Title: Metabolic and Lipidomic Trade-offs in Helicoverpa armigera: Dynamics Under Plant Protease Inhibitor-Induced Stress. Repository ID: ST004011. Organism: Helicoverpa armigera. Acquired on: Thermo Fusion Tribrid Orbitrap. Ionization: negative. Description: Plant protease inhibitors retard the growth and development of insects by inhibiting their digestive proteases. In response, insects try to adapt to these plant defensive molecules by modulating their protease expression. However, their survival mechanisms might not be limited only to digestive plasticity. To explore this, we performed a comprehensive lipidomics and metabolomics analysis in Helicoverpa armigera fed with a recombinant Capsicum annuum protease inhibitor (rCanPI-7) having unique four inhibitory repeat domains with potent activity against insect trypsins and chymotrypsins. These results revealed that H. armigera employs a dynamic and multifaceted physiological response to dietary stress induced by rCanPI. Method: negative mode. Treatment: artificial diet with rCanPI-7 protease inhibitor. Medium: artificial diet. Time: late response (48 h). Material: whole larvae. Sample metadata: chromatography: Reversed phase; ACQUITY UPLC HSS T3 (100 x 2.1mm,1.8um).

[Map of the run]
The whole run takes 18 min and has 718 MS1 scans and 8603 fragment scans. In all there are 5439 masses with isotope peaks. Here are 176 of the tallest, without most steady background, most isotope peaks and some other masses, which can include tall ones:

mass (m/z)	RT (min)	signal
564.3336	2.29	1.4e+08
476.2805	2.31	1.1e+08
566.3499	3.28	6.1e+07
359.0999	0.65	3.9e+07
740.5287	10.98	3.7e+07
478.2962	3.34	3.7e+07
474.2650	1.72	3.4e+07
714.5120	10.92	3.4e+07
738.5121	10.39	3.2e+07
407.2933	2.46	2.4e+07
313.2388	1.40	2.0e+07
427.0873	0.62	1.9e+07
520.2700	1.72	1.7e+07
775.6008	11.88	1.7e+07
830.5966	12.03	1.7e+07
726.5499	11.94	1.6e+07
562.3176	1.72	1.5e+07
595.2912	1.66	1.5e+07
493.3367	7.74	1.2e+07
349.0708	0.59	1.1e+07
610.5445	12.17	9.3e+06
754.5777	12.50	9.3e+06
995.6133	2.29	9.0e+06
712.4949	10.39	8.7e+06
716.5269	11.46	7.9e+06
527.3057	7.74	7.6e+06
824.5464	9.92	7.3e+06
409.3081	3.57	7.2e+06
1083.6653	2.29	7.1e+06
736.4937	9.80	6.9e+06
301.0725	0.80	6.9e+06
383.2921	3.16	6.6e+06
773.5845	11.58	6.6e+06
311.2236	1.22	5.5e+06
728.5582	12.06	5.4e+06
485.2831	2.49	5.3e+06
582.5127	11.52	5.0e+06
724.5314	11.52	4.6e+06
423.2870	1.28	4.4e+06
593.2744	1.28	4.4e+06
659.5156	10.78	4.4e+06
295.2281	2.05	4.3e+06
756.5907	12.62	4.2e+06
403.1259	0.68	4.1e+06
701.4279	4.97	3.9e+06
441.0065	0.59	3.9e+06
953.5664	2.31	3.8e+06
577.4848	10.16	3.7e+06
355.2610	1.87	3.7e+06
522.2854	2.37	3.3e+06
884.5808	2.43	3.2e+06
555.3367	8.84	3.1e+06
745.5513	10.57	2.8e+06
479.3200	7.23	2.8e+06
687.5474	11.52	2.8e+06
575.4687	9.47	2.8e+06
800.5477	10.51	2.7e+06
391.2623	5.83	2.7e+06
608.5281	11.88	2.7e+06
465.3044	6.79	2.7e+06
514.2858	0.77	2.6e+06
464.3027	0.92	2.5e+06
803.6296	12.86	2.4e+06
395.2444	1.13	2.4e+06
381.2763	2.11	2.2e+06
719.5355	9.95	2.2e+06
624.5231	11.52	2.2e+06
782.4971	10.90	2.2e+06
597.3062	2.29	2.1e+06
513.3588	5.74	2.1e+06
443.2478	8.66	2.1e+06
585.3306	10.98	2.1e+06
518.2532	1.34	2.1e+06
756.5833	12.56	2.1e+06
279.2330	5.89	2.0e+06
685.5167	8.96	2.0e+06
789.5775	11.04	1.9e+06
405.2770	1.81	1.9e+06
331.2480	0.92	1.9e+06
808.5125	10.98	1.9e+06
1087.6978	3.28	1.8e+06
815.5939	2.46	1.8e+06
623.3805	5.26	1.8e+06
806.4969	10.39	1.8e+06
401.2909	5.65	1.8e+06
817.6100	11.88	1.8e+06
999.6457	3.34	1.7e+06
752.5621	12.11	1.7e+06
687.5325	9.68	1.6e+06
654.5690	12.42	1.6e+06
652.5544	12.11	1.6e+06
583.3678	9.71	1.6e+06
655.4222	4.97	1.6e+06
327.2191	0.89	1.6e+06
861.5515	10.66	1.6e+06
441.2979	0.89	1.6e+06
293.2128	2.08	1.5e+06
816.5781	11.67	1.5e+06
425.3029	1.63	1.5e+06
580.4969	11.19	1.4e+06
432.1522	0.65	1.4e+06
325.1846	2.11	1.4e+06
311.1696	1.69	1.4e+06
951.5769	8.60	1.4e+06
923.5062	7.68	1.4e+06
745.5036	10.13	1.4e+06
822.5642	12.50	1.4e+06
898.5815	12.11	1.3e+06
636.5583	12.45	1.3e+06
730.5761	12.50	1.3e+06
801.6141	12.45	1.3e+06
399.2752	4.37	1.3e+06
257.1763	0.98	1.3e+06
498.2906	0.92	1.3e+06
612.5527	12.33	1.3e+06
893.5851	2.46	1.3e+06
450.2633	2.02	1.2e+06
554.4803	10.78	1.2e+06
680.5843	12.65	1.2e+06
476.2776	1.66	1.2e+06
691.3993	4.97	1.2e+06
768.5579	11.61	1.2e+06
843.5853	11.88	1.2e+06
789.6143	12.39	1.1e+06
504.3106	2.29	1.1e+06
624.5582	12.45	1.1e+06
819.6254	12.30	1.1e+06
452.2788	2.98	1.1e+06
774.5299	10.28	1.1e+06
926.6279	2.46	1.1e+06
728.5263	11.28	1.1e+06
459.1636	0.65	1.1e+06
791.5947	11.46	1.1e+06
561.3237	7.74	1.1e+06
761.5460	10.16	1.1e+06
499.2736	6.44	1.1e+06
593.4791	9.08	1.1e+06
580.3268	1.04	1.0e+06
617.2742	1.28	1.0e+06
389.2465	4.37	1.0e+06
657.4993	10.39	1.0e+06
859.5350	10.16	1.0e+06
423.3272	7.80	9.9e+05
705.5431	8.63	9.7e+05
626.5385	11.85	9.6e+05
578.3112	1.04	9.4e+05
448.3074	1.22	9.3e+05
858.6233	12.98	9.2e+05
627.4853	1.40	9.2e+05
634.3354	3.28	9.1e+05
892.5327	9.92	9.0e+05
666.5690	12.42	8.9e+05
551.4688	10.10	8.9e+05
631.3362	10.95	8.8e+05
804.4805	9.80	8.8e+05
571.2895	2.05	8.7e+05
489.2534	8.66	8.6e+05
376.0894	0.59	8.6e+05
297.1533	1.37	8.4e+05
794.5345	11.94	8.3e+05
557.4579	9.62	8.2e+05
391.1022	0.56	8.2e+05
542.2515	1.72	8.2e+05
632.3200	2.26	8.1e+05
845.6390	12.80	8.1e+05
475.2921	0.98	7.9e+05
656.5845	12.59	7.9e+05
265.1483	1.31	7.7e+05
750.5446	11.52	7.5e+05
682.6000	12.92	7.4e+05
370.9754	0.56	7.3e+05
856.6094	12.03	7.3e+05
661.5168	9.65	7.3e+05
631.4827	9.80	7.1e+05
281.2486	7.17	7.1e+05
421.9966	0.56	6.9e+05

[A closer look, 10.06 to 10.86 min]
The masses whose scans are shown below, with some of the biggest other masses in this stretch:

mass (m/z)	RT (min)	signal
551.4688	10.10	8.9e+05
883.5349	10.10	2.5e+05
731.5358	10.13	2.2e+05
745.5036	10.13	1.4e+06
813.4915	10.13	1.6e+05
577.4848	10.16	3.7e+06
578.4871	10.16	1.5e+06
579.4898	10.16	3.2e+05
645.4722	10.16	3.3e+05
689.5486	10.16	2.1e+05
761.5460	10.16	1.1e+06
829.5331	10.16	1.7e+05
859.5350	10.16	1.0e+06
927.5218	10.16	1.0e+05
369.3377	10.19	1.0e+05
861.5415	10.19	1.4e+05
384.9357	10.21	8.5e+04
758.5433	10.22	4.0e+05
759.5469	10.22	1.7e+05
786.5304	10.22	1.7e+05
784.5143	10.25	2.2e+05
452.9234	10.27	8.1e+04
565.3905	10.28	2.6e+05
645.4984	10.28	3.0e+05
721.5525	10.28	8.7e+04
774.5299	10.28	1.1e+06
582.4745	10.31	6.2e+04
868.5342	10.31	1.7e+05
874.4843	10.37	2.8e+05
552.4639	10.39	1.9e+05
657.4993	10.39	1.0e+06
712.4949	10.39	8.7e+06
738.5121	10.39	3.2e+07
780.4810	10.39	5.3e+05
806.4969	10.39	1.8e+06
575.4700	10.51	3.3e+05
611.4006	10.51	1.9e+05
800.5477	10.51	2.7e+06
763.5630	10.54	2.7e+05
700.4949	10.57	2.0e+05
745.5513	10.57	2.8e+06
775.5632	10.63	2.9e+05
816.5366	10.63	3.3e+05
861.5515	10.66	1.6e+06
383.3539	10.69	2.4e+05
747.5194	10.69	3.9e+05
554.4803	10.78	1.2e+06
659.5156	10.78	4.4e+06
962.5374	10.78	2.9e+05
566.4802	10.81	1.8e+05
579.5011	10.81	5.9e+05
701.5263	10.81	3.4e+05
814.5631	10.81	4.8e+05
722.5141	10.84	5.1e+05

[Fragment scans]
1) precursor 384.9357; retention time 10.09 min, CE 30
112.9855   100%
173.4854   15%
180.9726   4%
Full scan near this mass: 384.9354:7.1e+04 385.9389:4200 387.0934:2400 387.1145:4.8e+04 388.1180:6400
Probably not a sample metabolite as such: salt cluster ion, C6O6F9Na2-.

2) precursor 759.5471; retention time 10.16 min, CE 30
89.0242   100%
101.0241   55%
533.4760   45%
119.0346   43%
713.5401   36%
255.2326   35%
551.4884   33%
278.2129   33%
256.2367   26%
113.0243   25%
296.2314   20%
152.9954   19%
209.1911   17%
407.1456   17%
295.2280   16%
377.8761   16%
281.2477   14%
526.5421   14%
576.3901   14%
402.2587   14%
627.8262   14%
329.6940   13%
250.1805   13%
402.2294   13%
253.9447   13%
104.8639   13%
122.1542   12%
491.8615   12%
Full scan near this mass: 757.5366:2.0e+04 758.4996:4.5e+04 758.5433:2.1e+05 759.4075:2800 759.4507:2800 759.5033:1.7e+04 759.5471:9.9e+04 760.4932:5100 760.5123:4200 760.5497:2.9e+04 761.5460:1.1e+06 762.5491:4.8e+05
Best ion formula, uncertain: C41H76NO11-. The selected precursor is its M+1 isotope peak.

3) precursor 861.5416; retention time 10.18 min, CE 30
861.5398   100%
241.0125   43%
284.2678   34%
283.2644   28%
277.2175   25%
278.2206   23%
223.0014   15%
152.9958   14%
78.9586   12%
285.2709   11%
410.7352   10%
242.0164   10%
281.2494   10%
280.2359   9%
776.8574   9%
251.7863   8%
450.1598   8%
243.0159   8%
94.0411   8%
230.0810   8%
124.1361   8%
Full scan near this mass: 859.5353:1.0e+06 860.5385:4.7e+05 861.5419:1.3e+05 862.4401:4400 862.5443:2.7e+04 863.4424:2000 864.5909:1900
Probably PI 36:3, C45H81O13P, as [M-H]-. The selected precursor is its M+2 isotope peak.

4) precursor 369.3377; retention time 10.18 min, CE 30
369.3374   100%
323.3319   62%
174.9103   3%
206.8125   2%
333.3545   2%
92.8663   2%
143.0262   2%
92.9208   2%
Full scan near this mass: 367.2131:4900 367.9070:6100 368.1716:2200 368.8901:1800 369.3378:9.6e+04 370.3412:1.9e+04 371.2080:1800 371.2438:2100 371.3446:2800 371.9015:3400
Ion formula C23H45O3-; adduct and structure open. Likely class: Fatty Acyls.
Peak formulas, by exact mass:
323.3319 C22H43O-
369.3374 precursor

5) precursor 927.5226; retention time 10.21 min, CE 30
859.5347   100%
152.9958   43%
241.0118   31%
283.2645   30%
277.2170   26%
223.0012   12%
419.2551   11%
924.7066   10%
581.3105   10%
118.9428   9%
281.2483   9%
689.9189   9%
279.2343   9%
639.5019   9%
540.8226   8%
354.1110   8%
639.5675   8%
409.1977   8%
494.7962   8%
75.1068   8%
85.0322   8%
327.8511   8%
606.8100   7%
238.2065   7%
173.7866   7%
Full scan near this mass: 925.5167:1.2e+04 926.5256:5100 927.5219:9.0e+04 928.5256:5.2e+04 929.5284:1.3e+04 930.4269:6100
Probably PI 36:3, C45H81O13P, as [M-H+HCOONa]-. Another ion of the same compound would help confirm this.
Peak formulas, by exact mass:
277.2170 C18H29O2-
279.2343 C18H31O2-
283.2645 C18H35O2-

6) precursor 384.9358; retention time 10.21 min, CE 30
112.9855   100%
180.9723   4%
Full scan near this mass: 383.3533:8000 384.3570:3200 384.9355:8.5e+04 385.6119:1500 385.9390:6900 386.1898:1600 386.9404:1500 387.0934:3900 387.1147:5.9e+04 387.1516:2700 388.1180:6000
Reads as inorganic or metal-containing ion.

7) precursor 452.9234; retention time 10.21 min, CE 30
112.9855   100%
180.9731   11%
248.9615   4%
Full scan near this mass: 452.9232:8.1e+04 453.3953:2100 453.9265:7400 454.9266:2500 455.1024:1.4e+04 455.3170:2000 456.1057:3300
Reads as inorganic or metal-containing ion.

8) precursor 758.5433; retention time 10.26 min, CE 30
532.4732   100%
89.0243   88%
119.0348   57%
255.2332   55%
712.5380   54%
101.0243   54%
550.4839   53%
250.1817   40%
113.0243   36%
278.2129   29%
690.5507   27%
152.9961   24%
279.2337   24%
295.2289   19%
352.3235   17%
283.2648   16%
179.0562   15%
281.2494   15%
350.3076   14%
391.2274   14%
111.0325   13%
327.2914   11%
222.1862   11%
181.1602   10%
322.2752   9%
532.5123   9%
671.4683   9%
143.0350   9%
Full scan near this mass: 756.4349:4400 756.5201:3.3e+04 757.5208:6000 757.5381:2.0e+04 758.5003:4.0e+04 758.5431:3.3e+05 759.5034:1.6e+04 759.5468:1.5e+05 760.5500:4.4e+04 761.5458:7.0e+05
Ion formula C41H76NO11-; adduct and structure open.
Peak formulas, by exact mass:
89.0243 C3H5O3-
101.0243 C4H5O3-
111.0325 C5H5NO2-•
113.0243 C5H5O3-
119.0348 C4H7O4-
143.0350 C6H7O4-
179.0562 C6H11O6-
181.1602 C12H21O-
222.1862 C14H24NO-
250.1817 C15H24NO2-
255.2332 C16H31O2-
278.2129 C17H28NO2-
279.2337 C18H31O2-
281.2494 C18H33O2-
283.2648 C18H35O2-
295.2289 C18H31O3-
322.2752 C20H36NO2-
327.2914 C20H39O3-
350.3076 C22H40NO2-
352.3235 C22H42NO2-
391.2274 C26H31O3-
532.4732 C34H62NO3-
532.5123 C35H66NO2-
550.4839 C34H64NO4-
712.5380 C40H74NO9-

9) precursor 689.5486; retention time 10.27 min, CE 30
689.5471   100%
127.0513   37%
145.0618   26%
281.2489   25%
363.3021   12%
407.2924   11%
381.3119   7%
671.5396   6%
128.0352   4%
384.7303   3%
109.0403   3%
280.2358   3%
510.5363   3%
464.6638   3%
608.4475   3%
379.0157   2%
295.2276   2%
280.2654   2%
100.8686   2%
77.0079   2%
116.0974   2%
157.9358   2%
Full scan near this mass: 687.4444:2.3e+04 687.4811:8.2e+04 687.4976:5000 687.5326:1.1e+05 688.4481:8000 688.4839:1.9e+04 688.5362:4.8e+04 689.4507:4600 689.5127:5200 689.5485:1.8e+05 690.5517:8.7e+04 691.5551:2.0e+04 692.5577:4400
Best ion formula, uncertain: C41H73N2O6-. Likely class: Carboxylic acids and derivatives.
Peak formulas, by exact mass:
109.0403 C5H5N2O-
127.0513 C5H7N2O2-
128.0352 C5H6NO3-
145.0618 C5H9N2O3-
280.2654 C18H34NO-
281.2489 C18H33O2-
295.2276 C18H31O3-
363.3021 C22H39N2O2-
381.3119 C22H41N2O3-
407.2924 C23H39N2O4-
671.5396 C41H71N2O5-
689.5471 precursor

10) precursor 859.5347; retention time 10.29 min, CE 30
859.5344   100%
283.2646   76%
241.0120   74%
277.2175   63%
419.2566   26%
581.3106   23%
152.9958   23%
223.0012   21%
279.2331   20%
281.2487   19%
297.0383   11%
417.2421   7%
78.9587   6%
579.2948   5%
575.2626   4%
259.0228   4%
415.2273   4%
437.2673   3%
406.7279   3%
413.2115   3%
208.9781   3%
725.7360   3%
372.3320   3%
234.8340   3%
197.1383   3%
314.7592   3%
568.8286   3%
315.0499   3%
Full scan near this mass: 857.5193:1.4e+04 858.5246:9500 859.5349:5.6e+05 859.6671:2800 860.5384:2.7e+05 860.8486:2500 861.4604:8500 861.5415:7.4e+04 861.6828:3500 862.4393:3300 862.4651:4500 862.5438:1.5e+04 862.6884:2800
Comes out with scan 5, and together they fit one molecule, C45H81O13P, as [M-H+HCOONa]- there and [M-H]- here. Fragments are those of a phosphatidylinositol. Mass fits PI 18:0_18:3, C45H81O13P, as [M-H]-. Double-bond positions are not determined.
Peak formulas, by exact mass:
78.9587 O3P-
152.9958 C3H6O5P-
223.0012 C6H8O7P-
241.0120 C6H10O8P-
259.0228 C6H12O9P-
277.2175 C18H29O2-
279.2331 C18H31O2-
281.2487 C18H33O2-
283.2646 C18H35O2-
297.0383 C9H14O9P-
575.2626 C27H44O11P-
579.2948 C27H48O11P-
581.3106 C27H50O11P-
859.5344 precursor

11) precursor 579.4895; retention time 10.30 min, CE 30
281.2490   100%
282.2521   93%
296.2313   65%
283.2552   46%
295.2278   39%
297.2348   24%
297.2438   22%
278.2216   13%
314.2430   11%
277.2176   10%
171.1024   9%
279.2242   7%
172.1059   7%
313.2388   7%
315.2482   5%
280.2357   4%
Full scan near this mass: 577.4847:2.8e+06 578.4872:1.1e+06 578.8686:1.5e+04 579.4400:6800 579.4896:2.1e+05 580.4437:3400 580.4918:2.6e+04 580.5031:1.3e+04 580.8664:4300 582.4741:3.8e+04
Best ion formula, uncertain: C36H65O5-. The selected precursor is its M+2 isotope peak.

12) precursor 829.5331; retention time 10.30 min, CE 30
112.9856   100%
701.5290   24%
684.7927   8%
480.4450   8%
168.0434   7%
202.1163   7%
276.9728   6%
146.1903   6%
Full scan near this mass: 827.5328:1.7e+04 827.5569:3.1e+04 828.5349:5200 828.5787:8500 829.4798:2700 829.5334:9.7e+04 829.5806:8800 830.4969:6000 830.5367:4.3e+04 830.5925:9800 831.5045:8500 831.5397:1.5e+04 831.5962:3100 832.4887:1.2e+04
Ion formula C41H79N2NaO11P-; adduct and structure open. Another ion of the same compound would help confirm this.
Peak formulas, by exact mass:
112.9856 C2H2NaO4-

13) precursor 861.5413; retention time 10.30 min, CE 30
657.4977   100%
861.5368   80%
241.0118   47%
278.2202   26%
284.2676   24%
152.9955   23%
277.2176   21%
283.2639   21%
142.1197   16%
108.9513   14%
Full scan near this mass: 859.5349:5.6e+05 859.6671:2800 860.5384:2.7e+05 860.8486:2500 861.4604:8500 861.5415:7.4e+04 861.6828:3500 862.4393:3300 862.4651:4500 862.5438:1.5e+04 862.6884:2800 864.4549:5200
Probably PI 36:3, C45H81O13P, as [M-H]-. The selected precursor is its M+2 isotope peak.

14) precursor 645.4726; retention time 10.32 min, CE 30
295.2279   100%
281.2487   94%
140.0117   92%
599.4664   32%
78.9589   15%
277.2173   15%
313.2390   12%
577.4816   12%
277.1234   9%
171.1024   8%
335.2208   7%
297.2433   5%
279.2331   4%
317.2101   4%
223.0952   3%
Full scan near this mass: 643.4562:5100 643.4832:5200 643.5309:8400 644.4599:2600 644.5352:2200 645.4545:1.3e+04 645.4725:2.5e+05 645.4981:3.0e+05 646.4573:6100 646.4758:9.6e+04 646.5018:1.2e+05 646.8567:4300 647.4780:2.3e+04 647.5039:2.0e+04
Ion formula C37H66NaO7-; adduct and structure open. Likely class: Fatty Acyls. Another ion of the same compound would help confirm this.
Peak formulas, by exact mass:
140.0117 C6H4O4-•
171.1024 C9H15O3-
277.2173 C18H29O2-
279.2331 C18H31O2-
281.2487 C18H33O2-
295.2279 C18H31O3-
297.2433 C18H33O3-
313.2390 C18H33O4-
599.4664 C36H64NaO5-

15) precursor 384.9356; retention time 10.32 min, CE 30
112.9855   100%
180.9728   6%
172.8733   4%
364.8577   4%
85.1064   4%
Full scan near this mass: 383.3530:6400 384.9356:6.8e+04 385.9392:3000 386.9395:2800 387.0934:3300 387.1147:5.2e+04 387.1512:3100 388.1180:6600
Probably not a sample metabolite as such: salt cluster ion, C6O6F9Na2-.

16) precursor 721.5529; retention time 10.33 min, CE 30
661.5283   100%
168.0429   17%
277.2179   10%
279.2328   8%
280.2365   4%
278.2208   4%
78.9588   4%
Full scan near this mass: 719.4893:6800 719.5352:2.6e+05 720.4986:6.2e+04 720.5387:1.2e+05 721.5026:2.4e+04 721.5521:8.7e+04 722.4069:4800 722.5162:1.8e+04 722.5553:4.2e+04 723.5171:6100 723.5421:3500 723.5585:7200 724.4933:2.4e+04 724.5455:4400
Fragments are those of a sphingomyelin. Mass fits SM 32:0;O2, C37H77N2O6P, as [M+HCOO]-.
Peak formulas, by exact mass:
168.0429 C4H11NO4P-
277.2179 C18H29O2-
279.2328 C18H31O2-
661.5283 C36H74N2O6P-

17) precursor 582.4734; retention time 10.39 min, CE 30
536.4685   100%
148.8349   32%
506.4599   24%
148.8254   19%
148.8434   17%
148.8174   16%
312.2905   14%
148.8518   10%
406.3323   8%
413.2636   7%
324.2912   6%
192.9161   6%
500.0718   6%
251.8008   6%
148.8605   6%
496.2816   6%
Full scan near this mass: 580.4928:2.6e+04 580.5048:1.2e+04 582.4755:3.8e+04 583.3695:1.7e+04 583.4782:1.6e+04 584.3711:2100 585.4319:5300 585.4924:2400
Best ion formula, uncertain: C34H64NO6-.
Peak formulas, by exact mass:
312.2905 C19H38NO2-
324.2912 C20H38NO2-
406.3323 C25H44NO3-
506.4599 C32H60NO3-
536.4685 C33H62NO4-

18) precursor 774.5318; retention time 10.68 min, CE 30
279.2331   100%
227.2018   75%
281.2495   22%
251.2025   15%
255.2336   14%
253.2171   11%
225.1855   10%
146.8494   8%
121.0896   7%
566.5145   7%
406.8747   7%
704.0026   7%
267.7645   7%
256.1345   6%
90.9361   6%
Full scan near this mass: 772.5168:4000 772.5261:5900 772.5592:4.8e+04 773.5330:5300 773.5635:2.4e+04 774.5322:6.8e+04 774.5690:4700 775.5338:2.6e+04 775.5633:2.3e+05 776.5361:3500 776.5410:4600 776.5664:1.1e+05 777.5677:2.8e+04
C41H77NO10P-; most likely C40H76NO8P as [M+HCOO]-. No structure assigned. Likely class: Glycerophospholipids.
Peak formulas, by exact mass:
225.1855 C14H25O2-
227.2018 C14H27O2-
251.2025 C16H27O2-
253.2171 C16H29O2-
255.2336 C16H31O2-
256.1345 C16H18NO2-
279.2331 C18H31O2-
281.2495 C18H33O2-
566.5145 C35H68NO4-

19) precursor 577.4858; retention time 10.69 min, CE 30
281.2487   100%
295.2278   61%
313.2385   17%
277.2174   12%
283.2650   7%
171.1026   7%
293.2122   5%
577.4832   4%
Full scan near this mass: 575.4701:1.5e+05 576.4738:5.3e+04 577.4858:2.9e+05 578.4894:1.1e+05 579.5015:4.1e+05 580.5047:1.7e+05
Ion formula C36H65O5-; adduct and structure open. Likely class: Fatty Acyls.
Peak formulas, by exact mass:
171.1026 C9H15O3-
277.2174 C18H29O2-
281.2487 C18H33O2-
283.2650 C18H35O2-
293.2122 C18H29O3-
295.2278 C18H31O3-
313.2385 C18H33O4-
577.4832 precursor

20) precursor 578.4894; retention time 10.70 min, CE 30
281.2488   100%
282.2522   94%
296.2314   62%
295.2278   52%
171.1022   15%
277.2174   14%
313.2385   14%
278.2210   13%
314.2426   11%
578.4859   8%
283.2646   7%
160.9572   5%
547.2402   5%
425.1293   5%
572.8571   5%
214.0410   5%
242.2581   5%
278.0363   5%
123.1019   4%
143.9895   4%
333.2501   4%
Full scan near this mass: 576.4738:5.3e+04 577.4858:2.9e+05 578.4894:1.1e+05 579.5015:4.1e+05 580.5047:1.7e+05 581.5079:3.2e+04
Ion formula C36H65O5-; adduct and structure open. Likely class: Fatty Acyls. The selected precursor is its M+1 isotope peak.

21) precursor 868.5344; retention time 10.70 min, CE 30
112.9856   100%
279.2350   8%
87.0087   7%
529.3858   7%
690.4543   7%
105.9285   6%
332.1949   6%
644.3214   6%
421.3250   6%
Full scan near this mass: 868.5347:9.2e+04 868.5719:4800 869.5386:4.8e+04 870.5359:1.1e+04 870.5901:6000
Best ion formula, uncertain: C46H79NO12P-. This scan alone may not settle the call. Much of the strong signal is not assigned to this ion.

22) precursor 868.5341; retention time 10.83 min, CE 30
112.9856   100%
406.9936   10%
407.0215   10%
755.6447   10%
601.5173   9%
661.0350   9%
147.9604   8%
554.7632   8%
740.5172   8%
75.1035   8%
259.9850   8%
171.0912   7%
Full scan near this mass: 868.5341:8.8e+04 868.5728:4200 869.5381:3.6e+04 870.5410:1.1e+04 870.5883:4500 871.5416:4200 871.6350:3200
Best ion formula, uncertain: C46H79NO12P-. This scan alone may not settle the call. Much of the strong signal is not assigned to this ion.

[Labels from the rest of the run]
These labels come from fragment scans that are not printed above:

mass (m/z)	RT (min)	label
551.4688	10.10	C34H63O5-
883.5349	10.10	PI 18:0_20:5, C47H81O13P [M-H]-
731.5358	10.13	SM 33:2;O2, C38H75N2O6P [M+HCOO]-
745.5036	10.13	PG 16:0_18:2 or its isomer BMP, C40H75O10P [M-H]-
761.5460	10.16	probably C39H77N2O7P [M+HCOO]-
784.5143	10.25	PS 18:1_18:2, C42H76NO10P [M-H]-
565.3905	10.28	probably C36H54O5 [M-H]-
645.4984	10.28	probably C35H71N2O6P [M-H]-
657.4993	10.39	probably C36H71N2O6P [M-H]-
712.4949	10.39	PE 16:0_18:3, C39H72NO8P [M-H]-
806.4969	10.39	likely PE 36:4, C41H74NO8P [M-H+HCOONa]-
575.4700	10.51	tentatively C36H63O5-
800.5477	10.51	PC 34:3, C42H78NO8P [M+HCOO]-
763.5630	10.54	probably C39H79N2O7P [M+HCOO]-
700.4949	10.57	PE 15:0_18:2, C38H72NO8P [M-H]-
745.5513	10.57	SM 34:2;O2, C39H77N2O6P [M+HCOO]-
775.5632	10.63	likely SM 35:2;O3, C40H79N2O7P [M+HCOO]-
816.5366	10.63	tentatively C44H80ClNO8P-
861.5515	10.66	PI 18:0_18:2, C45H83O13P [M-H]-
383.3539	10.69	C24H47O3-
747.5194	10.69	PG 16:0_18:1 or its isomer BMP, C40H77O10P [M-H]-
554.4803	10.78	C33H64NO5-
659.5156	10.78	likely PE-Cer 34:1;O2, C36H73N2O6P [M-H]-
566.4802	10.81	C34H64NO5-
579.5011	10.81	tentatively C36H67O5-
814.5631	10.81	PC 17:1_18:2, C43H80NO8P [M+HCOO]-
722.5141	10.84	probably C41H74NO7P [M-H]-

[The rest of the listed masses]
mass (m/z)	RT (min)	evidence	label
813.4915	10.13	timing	probably [M-H+HCOONa]- of the molecule that gives 745.5036 (PG 16:0_18:2 or its isomer BMP)
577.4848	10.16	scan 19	C36H65O5-
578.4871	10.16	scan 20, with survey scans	probably an isotope peak of 577.4848
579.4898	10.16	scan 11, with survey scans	probably an isotope peak of 577.4848
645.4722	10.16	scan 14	probably C37H66NaO7-
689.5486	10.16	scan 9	tentatively C41H73N2O6-
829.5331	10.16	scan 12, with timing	probably [M+HCOO+HCOONa]- of the molecule that gives 761.5460 (C39H77N2O7P)
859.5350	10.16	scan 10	PI 18:0_18:3, C45H81O13P [M-H]-
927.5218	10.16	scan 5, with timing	probably [M-H+HCOONa]- of the molecule that gives 859.5350 (PI 18:0_18:3)
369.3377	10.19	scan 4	C23H45O3-
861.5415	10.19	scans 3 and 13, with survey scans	probably an isotope peak of 859.5350
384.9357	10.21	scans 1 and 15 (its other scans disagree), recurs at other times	probably a salt cluster ion (perhaps background, or a peak's tail)
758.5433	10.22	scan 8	C41H76NO11-
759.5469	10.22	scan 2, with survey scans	probably an isotope peak of 758.5433
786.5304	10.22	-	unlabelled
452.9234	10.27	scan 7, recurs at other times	probably an inorganic or metal-containing ion (perhaps background, or a peak's tail)
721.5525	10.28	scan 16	SM 32:0;O2, C37H77N2O6P [M+HCOO]-
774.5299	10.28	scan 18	probably C40H76NO8P [M+HCOO]-
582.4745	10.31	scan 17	tentatively C34H64NO6-
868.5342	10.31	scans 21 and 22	tentatively C46H79NO12P- (the spectrum may be mixed)
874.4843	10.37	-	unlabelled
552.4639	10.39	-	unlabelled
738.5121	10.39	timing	probably [M-H]- of the molecule that gives 806.4969 (likely PE 36:4)
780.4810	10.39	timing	probably [M-H+HCOONa]- of the molecule that gives 712.4949 (PE 16:0_18:3)
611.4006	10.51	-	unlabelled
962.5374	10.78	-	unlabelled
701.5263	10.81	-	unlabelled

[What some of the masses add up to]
- At 10.13 min, 2 masses probably come from one molecule, PG 16:0_18:2 or its isomer BMP (C40H75O10P): 745.5036 [M-H]- and 813.4915 [M-H+HCOONa]-.
- At 10.16 min, 2 masses probably come from one molecule, PI 18:0_18:3 (C45H81O13P): 859.5350 [M-H]- and 927.5218 [M-H+HCOONa]-.
- At 10.16 min, 2 masses probably come from one molecule, C39H77N2O7P: 761.5460 [M+HCOO]- and 829.5331 [M+HCOO+HCOONa]-.
- At 10.39 min, 2 masses probably come from one molecule, PE 16:0_18:3 (C39H72NO8P): 712.4949 [M-H]- and 780.4810 [M-H+HCOONa]-.
- At 10.39 min, 2 masses probably come from one molecule, likely PE 36:4 (C41H74NO8P): 806.4969 [M-H+HCOONa]- and 738.5121 [M-H]-.